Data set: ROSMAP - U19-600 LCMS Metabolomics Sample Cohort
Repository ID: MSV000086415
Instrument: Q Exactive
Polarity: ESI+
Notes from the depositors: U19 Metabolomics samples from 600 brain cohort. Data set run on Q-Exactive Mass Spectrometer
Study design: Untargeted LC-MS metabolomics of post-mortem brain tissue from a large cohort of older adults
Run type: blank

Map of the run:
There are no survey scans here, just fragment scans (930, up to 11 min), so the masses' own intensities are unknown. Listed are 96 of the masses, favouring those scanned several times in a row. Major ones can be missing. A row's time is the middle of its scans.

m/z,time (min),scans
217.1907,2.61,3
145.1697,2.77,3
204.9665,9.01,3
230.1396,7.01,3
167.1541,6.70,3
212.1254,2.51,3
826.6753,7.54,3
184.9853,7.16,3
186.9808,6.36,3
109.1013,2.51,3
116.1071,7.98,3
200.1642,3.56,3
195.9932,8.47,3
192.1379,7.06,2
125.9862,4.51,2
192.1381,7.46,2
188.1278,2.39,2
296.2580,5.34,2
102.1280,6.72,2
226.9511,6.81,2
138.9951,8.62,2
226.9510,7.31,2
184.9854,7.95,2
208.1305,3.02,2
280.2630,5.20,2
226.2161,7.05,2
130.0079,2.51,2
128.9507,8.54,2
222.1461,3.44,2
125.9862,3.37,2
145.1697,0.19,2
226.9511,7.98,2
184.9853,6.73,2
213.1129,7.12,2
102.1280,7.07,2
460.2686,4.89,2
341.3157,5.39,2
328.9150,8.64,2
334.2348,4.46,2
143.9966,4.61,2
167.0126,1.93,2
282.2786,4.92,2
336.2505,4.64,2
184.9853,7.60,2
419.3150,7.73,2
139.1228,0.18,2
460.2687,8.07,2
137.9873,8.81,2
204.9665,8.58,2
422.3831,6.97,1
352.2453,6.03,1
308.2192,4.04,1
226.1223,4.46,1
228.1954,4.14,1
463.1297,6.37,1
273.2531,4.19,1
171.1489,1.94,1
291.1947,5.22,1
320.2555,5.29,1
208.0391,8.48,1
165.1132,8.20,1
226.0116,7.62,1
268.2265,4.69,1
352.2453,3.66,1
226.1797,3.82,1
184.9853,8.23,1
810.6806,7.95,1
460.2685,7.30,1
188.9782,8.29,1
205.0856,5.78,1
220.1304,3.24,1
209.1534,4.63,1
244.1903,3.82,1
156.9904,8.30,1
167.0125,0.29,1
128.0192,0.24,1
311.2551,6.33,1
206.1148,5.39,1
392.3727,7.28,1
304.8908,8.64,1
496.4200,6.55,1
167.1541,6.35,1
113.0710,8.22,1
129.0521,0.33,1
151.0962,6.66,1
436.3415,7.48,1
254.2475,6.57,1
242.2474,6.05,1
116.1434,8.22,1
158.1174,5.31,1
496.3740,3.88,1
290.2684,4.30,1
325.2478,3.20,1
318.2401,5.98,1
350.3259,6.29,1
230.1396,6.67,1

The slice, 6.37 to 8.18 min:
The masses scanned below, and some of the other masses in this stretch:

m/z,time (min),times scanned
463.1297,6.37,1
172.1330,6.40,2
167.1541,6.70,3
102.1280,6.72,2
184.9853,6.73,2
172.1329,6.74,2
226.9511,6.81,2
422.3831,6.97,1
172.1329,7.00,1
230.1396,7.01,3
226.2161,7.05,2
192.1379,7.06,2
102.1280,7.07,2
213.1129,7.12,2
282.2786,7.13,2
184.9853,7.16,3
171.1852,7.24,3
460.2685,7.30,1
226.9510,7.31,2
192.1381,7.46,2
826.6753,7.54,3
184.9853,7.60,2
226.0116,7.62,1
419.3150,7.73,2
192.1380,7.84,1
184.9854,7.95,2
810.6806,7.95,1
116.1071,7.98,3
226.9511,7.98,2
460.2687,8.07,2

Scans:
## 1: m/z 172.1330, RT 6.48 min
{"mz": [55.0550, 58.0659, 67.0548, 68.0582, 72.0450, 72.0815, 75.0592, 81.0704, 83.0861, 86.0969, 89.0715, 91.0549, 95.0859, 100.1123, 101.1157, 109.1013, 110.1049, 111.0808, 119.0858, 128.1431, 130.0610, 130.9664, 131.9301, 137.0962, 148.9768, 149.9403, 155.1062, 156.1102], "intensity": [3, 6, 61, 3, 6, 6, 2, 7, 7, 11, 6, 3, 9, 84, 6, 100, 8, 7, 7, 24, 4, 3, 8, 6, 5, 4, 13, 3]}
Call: Ion formula C9H18NO2+; adduct and structure open. (p = 1.00).
Annotated peaks: 67.0548: C5H7+; 81.0704: C6H9+; 83.0861: C6H11+; 95.0859: C7H11+; 109.1013: C8H13+; 111.0808: C7H11O+; 119.0858: C9H11+; 137.0962: C9H13O+; 155.1062: C9H15O2+

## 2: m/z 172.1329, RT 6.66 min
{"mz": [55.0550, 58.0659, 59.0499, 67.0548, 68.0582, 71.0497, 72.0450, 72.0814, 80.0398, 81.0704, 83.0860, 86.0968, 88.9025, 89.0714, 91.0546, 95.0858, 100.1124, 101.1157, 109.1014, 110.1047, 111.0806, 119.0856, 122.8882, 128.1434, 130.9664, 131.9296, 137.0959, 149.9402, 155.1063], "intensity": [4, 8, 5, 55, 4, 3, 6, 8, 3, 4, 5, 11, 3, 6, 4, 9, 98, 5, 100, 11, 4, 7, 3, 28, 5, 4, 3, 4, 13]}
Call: Ion formula C9H18NO2+; adduct and structure open. (p = 1.00).
Annotated peaks: 59.0499: C3H7O+; 67.0548: C5H7+; 81.0704: C6H9+; 83.0860: C6H11+; 95.0858: C7H11+; 109.1014: C8H13+; 119.0856: C9H11+; 155.1063: C9H15O2+

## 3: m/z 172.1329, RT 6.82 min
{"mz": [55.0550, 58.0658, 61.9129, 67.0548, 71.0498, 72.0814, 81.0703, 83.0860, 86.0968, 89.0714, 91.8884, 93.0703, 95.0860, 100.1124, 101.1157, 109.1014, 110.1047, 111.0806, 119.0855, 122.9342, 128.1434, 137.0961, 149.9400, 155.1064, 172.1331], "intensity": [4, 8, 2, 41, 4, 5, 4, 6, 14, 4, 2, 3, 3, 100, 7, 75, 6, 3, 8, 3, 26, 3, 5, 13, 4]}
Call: Ion formula C9H18NO2+; adduct and structure open. (p = 1.00).
Annotated peaks: 67.0548: C5H7+; 71.0498: C4H7O+; 81.0703: C6H9+; 83.0860: C6H11+; 109.1014: C8H13+; 119.0855: C9H11+; 155.1064: C9H15O2+; 172.1331: C9H18NO2+ (precursor)

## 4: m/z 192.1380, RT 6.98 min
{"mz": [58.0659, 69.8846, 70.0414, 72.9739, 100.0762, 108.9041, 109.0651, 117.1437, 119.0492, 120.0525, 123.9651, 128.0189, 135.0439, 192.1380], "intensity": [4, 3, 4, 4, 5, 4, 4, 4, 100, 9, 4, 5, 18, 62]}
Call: Ion formula C12H18NO+; adduct and structure open. (p = 1.00). Likely class: Benzene and substituted derivatives.
Annotated peaks: 100.0762: C5H10NO+; 119.0492: C8H7O+; 192.1380: C12H18NO+ (precursor)

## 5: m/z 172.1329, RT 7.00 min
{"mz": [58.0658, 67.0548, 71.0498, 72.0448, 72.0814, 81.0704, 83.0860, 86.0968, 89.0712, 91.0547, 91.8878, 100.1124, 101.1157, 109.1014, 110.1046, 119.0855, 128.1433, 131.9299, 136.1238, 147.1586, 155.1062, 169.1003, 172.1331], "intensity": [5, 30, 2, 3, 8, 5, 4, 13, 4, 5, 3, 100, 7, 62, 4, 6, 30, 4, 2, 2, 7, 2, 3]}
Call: Ion formula C9H18NO2+; adduct and structure open. (p = 1.00).
Annotated peaks: 67.0548: C5H7+; 81.0704: C6H9+; 91.0547: C7H7+; 109.1014: C8H13+; 119.0855: C9H11+; 155.1062: C9H15O2+; 172.1331: C9H18NO2+ (precursor)

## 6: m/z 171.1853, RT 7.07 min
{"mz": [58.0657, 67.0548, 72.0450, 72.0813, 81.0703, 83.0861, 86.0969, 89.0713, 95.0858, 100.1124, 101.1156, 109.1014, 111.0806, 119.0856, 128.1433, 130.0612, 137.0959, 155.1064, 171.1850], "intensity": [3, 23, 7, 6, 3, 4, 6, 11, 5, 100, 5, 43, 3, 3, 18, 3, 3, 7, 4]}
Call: Ion C10H23N2+, likely [M+H]+ of C10H22N2; structure open. (p = 0.91).
Annotated peaks: 67.0548: C5H7+; 72.0813: C4H10N+; 83.0861: C6H11+; 86.0969: C5H12N+; 100.1124: C6H14N+; 128.1433: C8H18N+; 171.1850: C10H23N2+ (precursor)

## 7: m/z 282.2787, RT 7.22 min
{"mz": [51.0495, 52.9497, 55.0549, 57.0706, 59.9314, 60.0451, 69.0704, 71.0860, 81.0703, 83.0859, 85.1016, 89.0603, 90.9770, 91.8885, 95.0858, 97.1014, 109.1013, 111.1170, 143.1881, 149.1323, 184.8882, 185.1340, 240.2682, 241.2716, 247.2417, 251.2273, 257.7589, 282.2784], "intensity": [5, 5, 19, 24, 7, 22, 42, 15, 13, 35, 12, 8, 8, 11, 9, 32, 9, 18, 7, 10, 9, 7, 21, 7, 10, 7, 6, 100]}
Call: Ion formula C18H36NO+; adduct and structure open. (p = 1.00).
Chance of each structure: N-[(E)-hexadec-2-enyl]acetamide, CCCCCCCCCCCCCC=CCNC(C)=O as [M+H]+ (26%); N-[(2S,3R)-3-hydroxyhexadecan-2-yl]acetamide, CCCCCCCCCCCCCC(O)C(C)NC(C)=O as [M+H-H2O]+ (8%); none of these (66%)
Annotated peaks: 55.0549: C4H7+; 57.0706: C4H9+; 60.0451: C2H6NO+; 69.0704: C5H9+; 71.0860: C5H11+; 81.0703: C6H9+; 83.0859: C6H11+; 85.1016: C6H13+; 95.0858: C7H11+; 97.1014: C7H13+; 109.1013: C8H13+; 111.1170: C8H15+; 149.1323: C11H17+; 240.2682: C16H34N+; 247.2417: C18H31+; 282.2784: C18H36NO+ (precursor)

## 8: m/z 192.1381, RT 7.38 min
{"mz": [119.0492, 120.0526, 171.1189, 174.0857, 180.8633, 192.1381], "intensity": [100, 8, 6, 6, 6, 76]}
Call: Ion formula C12H18NO+; adduct and structure open. (p = 1.00).
Annotated peaks: 119.0492: C8H7O+; 192.1381: C12H18NO+ (precursor)

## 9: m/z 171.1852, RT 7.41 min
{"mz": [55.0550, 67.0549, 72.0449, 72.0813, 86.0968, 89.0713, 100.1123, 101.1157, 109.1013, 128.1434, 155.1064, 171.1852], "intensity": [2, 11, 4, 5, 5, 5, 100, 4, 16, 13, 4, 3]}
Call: Ion C10H23N2+, likely [M+H]+ of C10H22N2; structure open. (p = 0.91).
Annotated peaks: 67.0549: C5H7+; 72.0813: C4H10N+; 86.0968: C5H12N+; 100.1123: C6H14N+; 128.1434: C8H18N+; 171.1852: C10H23N2+ (precursor)

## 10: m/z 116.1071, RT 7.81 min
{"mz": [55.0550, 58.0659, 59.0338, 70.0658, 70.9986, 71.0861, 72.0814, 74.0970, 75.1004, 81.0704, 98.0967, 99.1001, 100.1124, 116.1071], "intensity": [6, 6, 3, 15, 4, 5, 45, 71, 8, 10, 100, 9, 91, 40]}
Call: Ion formula C6H14NO+; adduct and structure open. (p = 1.00). Likely class: Organooxygen compounds.
Annotated peaks: 55.0550: C4H7+; 58.0659: C3H8N+; 70.0658: C4H8N+; 71.0861: C5H11+; 72.0814: C4H10N+; 74.0970: C4H12N+; 81.0704: C6H9+; 98.0967: C6H12N+; 116.1071: C6H14NO+ (precursor)

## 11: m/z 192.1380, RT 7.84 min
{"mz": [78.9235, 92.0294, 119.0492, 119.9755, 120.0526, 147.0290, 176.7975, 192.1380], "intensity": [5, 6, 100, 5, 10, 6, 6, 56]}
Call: Ion formula C12H18NO+; adduct and structure open. (p = 0.99).
Annotated peaks: 119.0492: C8H7O+; 192.1380: C12H18NO+ (precursor)

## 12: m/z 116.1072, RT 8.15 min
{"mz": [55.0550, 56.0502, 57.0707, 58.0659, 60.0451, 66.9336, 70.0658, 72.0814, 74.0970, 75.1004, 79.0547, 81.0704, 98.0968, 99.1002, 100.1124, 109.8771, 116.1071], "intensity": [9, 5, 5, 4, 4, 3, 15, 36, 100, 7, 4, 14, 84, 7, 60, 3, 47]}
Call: Ion formula C6H14NO+; adduct and structure open. (p = 1.00).
Annotated peaks: 55.0550: C4H7+; 56.0502: C3H6N+; 57.0707: C4H9+; 60.0451: C2H6NO+; 70.0658: C4H8N+; 72.0814: C4H10N+; 74.0970: C4H12N+; 81.0704: C6H9+; 98.0968: C6H12N+; 116.1071: C6H14NO+ (precursor)

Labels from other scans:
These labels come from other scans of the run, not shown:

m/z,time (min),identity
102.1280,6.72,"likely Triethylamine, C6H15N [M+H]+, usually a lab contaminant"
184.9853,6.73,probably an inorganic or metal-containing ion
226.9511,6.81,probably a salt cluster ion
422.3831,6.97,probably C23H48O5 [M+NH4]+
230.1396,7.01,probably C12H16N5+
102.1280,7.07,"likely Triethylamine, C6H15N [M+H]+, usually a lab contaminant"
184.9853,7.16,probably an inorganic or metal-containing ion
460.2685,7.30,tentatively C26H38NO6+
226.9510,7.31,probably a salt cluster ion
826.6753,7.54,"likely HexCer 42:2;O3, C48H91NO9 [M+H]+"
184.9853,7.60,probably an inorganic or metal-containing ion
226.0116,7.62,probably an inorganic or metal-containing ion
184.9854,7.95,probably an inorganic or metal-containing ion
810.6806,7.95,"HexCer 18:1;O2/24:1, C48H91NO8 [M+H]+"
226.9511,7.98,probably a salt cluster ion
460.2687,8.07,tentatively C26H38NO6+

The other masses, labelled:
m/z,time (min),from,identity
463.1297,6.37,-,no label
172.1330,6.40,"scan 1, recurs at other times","C9H18NO2+ (perhaps background, or a peak's tail)"
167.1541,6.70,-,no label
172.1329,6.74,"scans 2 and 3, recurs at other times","C9H18NO2+ (perhaps background, or a peak's tail)"
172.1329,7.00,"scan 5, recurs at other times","C9H18NO2+ (perhaps background, or a peak's tail)"
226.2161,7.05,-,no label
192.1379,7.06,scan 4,C12H18NO+
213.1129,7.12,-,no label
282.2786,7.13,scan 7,C18H36NO+
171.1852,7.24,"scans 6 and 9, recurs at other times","probably C10H22N2 [M+H]+ (perhaps background, or a peak's tail)"
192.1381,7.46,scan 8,C12H18NO+
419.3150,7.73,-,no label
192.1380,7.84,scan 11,C12H18NO+
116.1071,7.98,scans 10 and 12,C6H14NO+